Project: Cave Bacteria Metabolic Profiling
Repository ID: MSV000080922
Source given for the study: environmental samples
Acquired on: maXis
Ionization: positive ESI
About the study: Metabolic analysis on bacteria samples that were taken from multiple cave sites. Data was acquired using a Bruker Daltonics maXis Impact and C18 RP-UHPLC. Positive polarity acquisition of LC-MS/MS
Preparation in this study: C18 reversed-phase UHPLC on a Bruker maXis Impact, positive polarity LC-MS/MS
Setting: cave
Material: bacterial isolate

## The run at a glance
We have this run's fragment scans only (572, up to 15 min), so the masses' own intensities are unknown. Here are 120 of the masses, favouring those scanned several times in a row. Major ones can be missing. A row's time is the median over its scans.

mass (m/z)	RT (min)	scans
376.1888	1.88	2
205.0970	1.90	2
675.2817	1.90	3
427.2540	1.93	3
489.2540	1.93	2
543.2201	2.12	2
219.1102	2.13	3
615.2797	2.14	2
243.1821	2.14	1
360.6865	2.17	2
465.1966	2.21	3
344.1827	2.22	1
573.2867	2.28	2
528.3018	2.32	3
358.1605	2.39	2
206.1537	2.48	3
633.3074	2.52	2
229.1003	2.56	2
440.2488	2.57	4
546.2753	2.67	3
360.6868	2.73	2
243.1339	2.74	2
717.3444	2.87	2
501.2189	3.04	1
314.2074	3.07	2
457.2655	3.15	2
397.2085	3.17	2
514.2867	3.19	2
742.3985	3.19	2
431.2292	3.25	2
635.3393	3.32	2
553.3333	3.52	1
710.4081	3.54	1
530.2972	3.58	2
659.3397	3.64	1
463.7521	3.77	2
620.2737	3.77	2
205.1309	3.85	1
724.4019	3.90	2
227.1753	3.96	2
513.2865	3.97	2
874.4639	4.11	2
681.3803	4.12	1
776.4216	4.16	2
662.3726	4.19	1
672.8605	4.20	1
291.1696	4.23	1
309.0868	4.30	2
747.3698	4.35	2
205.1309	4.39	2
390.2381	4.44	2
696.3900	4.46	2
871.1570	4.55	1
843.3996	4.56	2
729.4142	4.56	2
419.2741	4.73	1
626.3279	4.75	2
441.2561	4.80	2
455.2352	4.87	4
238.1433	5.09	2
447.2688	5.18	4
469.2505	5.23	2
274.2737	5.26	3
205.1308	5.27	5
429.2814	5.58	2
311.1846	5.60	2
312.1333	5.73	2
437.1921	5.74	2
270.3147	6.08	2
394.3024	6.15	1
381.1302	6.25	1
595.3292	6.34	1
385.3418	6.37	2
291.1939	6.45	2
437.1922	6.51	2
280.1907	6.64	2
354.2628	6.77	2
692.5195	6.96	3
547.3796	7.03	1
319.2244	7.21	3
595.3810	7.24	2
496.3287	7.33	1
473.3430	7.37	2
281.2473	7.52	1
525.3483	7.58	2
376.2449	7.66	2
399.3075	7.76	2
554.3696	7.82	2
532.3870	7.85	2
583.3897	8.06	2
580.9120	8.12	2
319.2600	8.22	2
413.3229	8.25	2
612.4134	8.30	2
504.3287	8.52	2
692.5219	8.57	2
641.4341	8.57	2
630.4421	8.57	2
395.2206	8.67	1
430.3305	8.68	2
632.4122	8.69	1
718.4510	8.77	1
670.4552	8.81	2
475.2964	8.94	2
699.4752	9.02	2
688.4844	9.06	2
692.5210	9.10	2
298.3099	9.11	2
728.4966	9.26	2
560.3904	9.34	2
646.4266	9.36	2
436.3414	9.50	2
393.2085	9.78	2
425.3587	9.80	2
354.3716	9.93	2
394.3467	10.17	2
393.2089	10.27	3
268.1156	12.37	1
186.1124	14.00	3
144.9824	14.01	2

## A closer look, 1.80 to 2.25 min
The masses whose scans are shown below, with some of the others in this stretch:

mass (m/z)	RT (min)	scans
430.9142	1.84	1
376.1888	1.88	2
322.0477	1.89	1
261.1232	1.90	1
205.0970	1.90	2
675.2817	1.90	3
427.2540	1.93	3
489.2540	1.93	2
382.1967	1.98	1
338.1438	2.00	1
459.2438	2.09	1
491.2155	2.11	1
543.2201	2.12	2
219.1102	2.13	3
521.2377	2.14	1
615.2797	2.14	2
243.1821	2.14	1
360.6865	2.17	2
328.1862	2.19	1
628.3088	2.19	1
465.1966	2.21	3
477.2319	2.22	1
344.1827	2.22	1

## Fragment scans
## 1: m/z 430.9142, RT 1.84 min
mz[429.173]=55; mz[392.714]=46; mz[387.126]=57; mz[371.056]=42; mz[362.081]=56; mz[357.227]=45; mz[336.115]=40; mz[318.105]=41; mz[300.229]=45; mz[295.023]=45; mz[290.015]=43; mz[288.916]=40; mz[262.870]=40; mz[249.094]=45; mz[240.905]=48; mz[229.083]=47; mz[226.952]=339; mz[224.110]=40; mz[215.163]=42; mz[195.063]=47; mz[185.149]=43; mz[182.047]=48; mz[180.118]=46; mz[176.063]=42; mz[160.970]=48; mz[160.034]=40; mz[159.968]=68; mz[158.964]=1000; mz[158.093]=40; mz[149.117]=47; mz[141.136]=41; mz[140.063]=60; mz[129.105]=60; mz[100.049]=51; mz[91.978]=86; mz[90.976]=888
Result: Reads as salt cluster ion. (p = 0.84)

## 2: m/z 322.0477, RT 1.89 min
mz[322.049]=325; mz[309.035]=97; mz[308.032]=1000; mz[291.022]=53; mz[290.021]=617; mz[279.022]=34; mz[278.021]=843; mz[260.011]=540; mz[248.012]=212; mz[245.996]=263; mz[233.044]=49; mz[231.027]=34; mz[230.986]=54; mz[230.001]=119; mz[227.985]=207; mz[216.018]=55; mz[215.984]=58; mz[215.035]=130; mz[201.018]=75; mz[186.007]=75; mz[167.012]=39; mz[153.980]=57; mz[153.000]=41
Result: Losses from the precursor: CH4O to 290.021. Ranked ion formulas (unconfirmed): C13H12N3O5S+ 0.19.

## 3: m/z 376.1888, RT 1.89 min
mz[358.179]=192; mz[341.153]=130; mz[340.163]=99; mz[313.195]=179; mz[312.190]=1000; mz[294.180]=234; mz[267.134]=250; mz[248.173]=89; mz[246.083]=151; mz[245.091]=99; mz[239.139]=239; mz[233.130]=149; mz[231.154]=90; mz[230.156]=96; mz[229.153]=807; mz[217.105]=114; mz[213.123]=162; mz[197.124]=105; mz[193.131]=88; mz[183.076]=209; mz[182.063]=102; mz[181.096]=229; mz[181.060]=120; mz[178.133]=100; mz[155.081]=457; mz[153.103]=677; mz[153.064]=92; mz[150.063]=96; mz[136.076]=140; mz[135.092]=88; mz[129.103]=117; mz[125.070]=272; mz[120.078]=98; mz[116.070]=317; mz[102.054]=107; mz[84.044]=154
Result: Likely formula C19H25N3O5 ([M+H]+, ion C19H26N3O5+). A better scan would help confirm this. (p = 0.82).
Structure candidates for C19H25N3O5 [M+H]+, most likely first:
  Pro-Tyr-Pro, O=C(NC(Cc1ccc(O)cc1)C(=O)N1CCCC1C(=O)O)C1CCCN1 0.50
  Tyr-Pro-Pro, NC(Cc1ccc(O)cc1)C(=O)N1CCCC1C(=O)N1CCCC1C(=O)O 0.06
  not listed 0.44
Peaks:
  84.044 C4H6NO+
  102.054 C4H8NO2+
  116.070 C5H10NO2+
  120.078 C3H10N3O2+
  125.070 C6H9N2O+
  129.103 C6H13N2O+
  135.092 C8H11N2+
  136.076 C8H10NO+
  153.103 C8H13N2O+
  155.081 C7H11N2O2+
  178.133 C10H16N3+
  181.060 C8H9N2O3+
  181.096 C9H13N2O2+
  183.076 C8H11N2O3+
  213.123 C10H17N2O3+
  229.153 C11H21N2O3+
  233.130 C13H17N2O2+
  239.139 C12H19N2O3+
  245.091 C13H13N2O3+
  267.134 C13H19N2O4+
  294.180 C15H24N3O3+
  340.163 C19H22N3O3+
  341.153 C19H21N2O4+
  358.179 C19H24N3O4+

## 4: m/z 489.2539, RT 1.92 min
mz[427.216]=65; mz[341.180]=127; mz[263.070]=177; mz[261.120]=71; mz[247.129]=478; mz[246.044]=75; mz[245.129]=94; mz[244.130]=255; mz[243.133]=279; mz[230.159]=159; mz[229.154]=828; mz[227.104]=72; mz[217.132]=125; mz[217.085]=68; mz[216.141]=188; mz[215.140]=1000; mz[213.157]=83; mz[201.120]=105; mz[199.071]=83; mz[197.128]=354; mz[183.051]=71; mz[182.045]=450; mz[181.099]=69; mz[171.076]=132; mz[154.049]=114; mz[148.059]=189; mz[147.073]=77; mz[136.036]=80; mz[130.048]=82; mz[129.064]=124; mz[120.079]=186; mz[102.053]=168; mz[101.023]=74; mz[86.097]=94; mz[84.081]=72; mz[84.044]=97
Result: Low-mass fragments fit 102.053 C4H8NO2+, 86.097 C5H12N+, 84.081 C5H10N+.

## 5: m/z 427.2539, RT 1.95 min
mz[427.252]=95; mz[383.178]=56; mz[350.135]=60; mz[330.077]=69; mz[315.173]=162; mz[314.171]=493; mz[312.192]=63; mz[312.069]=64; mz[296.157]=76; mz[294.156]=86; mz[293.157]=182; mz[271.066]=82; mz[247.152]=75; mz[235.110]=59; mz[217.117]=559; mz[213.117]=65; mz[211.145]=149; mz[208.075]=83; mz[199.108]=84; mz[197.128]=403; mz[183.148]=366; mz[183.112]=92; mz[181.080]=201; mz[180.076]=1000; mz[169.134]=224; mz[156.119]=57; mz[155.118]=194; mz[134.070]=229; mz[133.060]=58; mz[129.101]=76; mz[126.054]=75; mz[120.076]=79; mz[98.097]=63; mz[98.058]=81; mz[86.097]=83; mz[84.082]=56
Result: Likely formula C20H34N4O6 ([M+H]+, ion C20H35N4O6+). (p = 0.73).
Peaks:
  84.082 C5H10N+
  86.097 C5H12N+
  98.097 C6H12N+
  120.076 C3H10N3O2+
  126.054 C6H8NO2+
  129.101 C6H13N2O+
  133.060 C4H9N2O3+
  134.070 C7H8N3+
  155.118 C8H15N2O+
  169.134 C9H17N2O+
  180.076 C8H10N3O2+
  183.112 C9H15N2O2+
  183.148 C10H19N2O+
  197.128 C10H17N2O2+
  199.108 C9H15N2O3+
  211.145 C11H19N2O2+
  217.117 C9H17N2O4+
  247.152 C12H23O5+
  271.066 C9H11N4O6+
  296.157 C14H22N3O4+
  312.192 C15H26N3O4+
  314.171 C14H24N3O5+
  427.252 precursor

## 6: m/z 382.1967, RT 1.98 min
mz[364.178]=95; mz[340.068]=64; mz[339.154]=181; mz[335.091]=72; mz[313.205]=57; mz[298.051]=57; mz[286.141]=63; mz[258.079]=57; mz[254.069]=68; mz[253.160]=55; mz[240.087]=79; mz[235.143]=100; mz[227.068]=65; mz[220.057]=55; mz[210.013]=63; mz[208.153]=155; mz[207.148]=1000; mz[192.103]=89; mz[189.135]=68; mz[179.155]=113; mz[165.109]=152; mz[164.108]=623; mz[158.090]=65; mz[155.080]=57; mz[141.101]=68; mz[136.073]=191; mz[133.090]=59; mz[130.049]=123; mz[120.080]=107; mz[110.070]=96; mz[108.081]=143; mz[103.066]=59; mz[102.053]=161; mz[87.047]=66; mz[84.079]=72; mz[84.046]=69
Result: Ion formula probably C18H28N3O6+. (p = 0.69).
Peaks:
  84.046 C4H6NO+
  84.079 C5H10N+
  108.081 C7H10N+
  110.070 C5H8N3+
  120.080 C8H10N+
  130.049 C5H8NO3+
  141.101 C7H13N2O+
  155.080 C7H11N2O2+
  164.108 C10H14NO+
  179.155 C11H19N2+
  192.103 C11H14NO2+
  207.148 C12H19N2O+
  210.013 C7H4N3O5+
  220.057 C6H10N3O6+
  227.068 C9H11N2O5+
  235.143 C13H19N2O2+
  240.087 C11H14NO5+
  339.154 C16H23N2O6+

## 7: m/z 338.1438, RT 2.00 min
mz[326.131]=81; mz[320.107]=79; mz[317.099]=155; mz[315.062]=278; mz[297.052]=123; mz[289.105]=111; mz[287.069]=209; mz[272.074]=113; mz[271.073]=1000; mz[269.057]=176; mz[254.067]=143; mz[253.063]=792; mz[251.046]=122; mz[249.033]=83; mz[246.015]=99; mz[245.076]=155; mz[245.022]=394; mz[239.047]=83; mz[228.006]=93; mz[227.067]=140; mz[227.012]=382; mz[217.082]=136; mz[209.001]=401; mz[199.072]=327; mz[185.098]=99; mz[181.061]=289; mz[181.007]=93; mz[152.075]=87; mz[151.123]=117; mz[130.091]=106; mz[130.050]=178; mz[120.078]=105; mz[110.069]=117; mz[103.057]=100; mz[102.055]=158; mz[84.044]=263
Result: Low-mass fragments fit 102.055 C4H8NO2+.

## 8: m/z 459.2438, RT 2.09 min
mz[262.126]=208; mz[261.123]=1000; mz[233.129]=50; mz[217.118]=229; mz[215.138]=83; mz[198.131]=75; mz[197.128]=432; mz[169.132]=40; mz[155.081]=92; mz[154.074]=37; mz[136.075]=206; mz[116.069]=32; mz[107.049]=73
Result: Likely formula C20H34N4O8 ([M+H]+, ion C20H35N4O8+). (p = 0.88). Likely class: Polypeptides. A better scan would help confirm this.
Structure candidates for C20H34N4O8 [M+H]+, most likely first:
  CCC(C)C(NC(=O)C(N)CCC(=O)O)C(=O)N1CCCC1C(=O)NC(C(=O)O)C(C)O (in silico) 0.07
  CC(C)CC(NC(=O)C(N)CCC(=O)O)C(=O)N1CCCC1C(=O)NC(C(=O)O)C(C)O (in silico) 0.05
  not listed 0.88
Peaks:
  107.049 C7H7O+
  136.075 C8H10NO+
  155.081 C7H11N2O2+
  197.128 C10H17N2O2+
  215.138 C10H19N2O3+
  217.118 C9H17N2O4+
  233.129 C13H17N2O2+

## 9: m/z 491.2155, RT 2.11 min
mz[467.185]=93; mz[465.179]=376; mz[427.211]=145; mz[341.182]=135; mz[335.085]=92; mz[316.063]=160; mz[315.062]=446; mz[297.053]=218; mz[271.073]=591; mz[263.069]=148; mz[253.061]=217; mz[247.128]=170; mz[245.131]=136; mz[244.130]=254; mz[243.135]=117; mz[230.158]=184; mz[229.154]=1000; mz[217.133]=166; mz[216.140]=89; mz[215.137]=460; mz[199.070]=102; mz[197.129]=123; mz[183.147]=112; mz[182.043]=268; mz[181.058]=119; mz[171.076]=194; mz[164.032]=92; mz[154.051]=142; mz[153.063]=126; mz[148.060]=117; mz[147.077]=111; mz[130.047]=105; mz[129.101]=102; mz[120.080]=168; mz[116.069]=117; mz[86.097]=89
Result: Likely formula C20H34N4O8S ([M+H]+, ion C20H35N4O8S+). A better scan would help confirm this. (p = 0.78).
Peaks:
  86.097 C5H12N+
  120.080 C8H10N+
  129.101 C6H13N2O+
  147.077 C5H11N2O3+
  148.060 C5H10NO4+
  154.051 C7H8NO3+
  171.076 C7H11N2O3+
  197.129 C10H17N2O2+
  215.137 C10H19N2O3+
  217.133 C13H17N2O+
  229.154 C11H21N2O3+
  243.135 C11H19N2O4+
  244.130 C10H18N3O4+
  297.053 C7H13N4O7S+

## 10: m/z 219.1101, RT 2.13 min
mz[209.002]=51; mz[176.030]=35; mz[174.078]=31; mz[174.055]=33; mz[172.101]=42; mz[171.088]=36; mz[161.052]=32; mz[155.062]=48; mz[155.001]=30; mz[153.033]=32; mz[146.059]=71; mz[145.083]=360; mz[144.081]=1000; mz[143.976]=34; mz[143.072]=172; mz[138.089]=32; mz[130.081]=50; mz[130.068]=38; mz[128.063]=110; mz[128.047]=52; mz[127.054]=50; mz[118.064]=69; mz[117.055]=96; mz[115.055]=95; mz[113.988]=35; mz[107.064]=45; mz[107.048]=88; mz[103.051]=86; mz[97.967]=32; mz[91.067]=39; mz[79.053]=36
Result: Likely formula C12H14N2O2 ([M+H]+, ion C12H15N2O2+). A better scan would help confirm this. (p = 0.75).
Peaks:
  103.051 C3H7N2O2+
  107.048 C7H7O+
  115.055 C9H7+
  118.064 C8H8N+
  127.054 C10H7+
  144.081 C10H10N+
  146.059 C9H8NO+
  155.062 C10H7N2+

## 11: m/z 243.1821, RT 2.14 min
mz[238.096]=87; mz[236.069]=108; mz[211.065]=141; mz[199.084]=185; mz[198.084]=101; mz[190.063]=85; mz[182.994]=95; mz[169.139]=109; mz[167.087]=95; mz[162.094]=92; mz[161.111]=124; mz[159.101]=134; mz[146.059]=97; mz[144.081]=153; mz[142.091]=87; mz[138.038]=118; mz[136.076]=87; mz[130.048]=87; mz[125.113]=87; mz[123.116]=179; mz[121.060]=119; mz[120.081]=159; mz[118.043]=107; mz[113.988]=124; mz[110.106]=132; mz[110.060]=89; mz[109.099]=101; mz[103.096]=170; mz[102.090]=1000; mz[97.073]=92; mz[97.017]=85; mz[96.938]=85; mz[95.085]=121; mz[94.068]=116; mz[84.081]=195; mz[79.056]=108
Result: Low-mass fragments fit 103.096 C3H11N4+, 84.081 C5H10N+. Possible markers: 84.081 (lysine or pipecolate immonium).

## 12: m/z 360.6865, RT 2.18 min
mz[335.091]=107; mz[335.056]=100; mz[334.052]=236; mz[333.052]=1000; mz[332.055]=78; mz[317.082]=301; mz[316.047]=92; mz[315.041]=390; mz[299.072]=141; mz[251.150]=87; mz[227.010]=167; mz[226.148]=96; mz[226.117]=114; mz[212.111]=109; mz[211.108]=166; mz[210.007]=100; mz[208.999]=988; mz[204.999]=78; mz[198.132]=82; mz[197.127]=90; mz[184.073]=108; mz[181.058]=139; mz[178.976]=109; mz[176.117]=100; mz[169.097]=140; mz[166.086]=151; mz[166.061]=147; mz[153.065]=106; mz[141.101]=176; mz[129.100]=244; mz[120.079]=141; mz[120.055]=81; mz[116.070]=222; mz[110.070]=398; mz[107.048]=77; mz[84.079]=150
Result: Low-mass fragments fit 116.070 C5H10NO2+.

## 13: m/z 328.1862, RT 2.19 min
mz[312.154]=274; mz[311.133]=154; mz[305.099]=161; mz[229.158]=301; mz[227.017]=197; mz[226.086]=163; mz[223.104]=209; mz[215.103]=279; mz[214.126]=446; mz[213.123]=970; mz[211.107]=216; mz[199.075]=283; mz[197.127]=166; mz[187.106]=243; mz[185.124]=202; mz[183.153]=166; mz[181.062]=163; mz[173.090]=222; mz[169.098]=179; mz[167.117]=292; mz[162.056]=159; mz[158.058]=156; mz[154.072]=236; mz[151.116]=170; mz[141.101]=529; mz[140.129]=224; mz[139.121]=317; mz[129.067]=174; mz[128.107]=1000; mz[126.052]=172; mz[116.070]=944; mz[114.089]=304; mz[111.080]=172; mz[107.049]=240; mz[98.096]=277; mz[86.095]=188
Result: Ion formula probably C15H26N3O5+. Another ion of the same compound would help confirm this. (p = 0.58).
Peaks:
  86.095 C5H12N+
  98.096 C6H12N+
  107.049 C7H7O+
  111.080 C7H11O+
  116.070 C5H10NO2+
  128.107 C7H14NO+
  129.067 C5H9N2O2+
  141.101 C7H13N2O+
  154.072 C4H12NO5+
  162.056 C9H8NO2+
  167.117 C9H15N2O+
  169.098 C8H13N2O2+
  181.062 C8H9N2O3+
  187.106 C8H15N2O3+
  197.127 C10H17N2O2+
  199.075 C13H11O2+
  211.107 C10H15N2O3+
  213.123 C10H17N2O3+
  215.103 C9H15N2O4+
  312.154 C14H22N3O5+

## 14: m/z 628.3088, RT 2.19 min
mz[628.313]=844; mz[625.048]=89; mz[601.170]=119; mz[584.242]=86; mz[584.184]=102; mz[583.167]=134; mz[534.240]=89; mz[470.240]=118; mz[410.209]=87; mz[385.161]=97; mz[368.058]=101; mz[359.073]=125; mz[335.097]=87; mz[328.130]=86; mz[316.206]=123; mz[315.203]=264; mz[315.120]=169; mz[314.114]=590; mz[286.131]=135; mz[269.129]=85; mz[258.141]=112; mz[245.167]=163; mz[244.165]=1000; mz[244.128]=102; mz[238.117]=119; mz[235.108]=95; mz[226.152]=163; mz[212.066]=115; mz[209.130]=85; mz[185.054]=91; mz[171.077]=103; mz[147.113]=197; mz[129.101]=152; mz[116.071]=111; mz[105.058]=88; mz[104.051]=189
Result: Likely formula C27H45N7O8S ([M+H]+, ion C27H46N7O8S+). (p = 0.87). Likely class: Polypeptides. A better scan would help confirm this.
Structure candidates for C27H45N7O8S [M+H]+, most likely first:
  CSCCC(NC(=O)C(C)NC(=O)C1CCC(=O)N1)C(=O)NC(C)C(=O)N1CCCC1C(=O)NC(CCCCN)C(=O)O (in silico) 0.16
  not listed 0.84
Peaks:
  116.071 C5H10NO2+
  147.113 C6H15N2O2+
  171.077 C7H11N2O3+
  226.152 C6H20N5O4+
  235.108 C12H15N2O3+
  244.165 C11H22N3O3+
  359.073 C11H15N6O6S+
  628.313 precursor

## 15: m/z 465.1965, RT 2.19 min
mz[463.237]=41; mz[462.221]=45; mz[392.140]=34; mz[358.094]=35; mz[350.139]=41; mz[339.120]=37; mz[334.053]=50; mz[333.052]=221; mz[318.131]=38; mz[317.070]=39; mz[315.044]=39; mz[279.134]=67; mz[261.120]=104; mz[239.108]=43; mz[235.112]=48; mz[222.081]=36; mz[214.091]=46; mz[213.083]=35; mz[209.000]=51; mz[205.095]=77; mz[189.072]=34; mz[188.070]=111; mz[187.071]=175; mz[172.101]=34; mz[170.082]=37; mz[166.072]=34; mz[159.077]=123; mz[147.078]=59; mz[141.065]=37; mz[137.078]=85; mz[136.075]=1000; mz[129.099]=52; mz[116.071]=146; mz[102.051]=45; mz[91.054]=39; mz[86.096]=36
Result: Likely formula C21H28N4O8 ([M+H]+, ion C21H29N4O8+). A better scan would help confirm this. (p = 0.93).
Peaks:
  116.071 C5H10NO2+
  136.075 C8H10NO+
  147.078 C5H11N2O3+
  159.077 C6H11N2O3+
  187.071 C7H11N2O4+
  188.070 C11H10NO2+
  214.091 C6H16NO7+
  235.112 C17H15O+
  239.108 C16H15O2+
  261.120 C9H17N4O5+
  279.134 C14H19N2O4+

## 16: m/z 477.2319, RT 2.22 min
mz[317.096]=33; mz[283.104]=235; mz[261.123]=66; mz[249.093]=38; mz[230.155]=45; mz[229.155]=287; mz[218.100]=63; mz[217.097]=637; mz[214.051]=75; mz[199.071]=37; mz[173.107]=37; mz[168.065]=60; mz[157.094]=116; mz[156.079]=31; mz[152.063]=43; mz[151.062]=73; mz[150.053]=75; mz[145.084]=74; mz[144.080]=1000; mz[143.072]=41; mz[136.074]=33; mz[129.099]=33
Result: Likely formula C20H36N4O7S ([M+H]+, ion C20H37N4O7S+). A better scan would help confirm this. (p = 0.71).
Peaks:
  143.072 C7H11O3+
  144.080 C10H10N+
  151.062 C6H7N4O+
  168.065 C8H10NO3+
  217.097 C12H13N2O2+
  229.155 C11H21N2O3+
  261.123 C14H17N2O3+
  283.104 C11H15N4O5+

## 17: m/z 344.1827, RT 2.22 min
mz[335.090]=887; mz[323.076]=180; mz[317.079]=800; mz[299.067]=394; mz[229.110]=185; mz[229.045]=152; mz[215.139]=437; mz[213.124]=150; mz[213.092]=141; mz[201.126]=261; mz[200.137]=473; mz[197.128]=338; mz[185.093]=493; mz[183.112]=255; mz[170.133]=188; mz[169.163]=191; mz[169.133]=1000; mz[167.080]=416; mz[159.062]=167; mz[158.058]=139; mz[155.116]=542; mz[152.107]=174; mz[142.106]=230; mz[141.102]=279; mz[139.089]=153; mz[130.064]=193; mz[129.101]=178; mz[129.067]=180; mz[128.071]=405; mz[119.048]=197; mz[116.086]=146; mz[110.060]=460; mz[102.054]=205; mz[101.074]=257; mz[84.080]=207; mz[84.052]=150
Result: Likely formula C15H25N3O6 ([M+H]+, ion C15H26N3O6+). (p = 0.87). Likely class: Carboxylic acids and derivatives. A better scan would help confirm this.
Structure candidates for C15H25N3O6 [M+H]+, most likely first:
  Asp-Ile-Pro, CCC(C)C(NC(=O)C(N)CC(=O)O)C(=O)N1CCCC1C(=O)O 0.31
  Asp-Leu-Pro, CC(C)CC(NC(=O)C(N)CC(=O)O)C(=O)N1CCCC1C(=O)O 0.03
  not listed 0.66
Peaks:
  84.080 C5H10N+
  102.054 C4H8NO2+
  110.060 C6H8NO+
  128.071 C6H10NO2+
  129.067 C5H9N2O2+
  129.101 C6H13N2O+
  130.064 C9H8N+
  141.102 C7H13N2O+
  152.107 C9H14NO+
  167.080 C8H11N2O2+
  169.133 C9H17N2O+
  183.112 C9H15N2O2+
  185.093 C8H13N2O3+
  197.128 C10H17N2O2+
  200.137 C9H18N3O2+
  213.092 C14H13O2+
  213.124 C10H17N2O3+
  215.139 C10H19N2O3+
  229.045 C8H9N2O6+

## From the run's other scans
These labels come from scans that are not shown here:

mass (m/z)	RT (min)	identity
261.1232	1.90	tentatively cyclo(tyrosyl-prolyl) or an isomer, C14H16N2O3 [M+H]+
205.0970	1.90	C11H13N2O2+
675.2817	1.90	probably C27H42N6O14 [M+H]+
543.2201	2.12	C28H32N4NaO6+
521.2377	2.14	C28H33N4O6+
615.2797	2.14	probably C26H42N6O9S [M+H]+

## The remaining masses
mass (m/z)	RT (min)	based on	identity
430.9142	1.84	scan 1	probably a salt cluster ion
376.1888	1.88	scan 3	probably C19H25N3O5 [M+H]+
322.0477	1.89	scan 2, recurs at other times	unknown (perhaps background, or a peak's tail)
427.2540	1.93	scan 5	probably C20H34N4O6 [M+H]+
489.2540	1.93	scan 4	unknown
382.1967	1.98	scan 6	tentatively C18H28N3O6+
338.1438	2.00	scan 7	unknown
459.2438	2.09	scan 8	probably C20H34N4O8 [M+H]+
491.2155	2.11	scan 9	probably C20H34N4O8S [M+H]+
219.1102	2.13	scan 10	probably C12H14N2O2 [M+H]+
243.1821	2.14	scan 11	unknown
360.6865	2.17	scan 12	unknown
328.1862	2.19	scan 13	tentatively C15H26N3O5+
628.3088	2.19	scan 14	probably C27H45N7O8S [M+H]+
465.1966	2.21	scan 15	probably C21H28N4O8 [M+H]+
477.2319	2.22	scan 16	probably C20H36N4O7S [M+H]+
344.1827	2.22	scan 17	probably C15H25N3O6 [M+H]+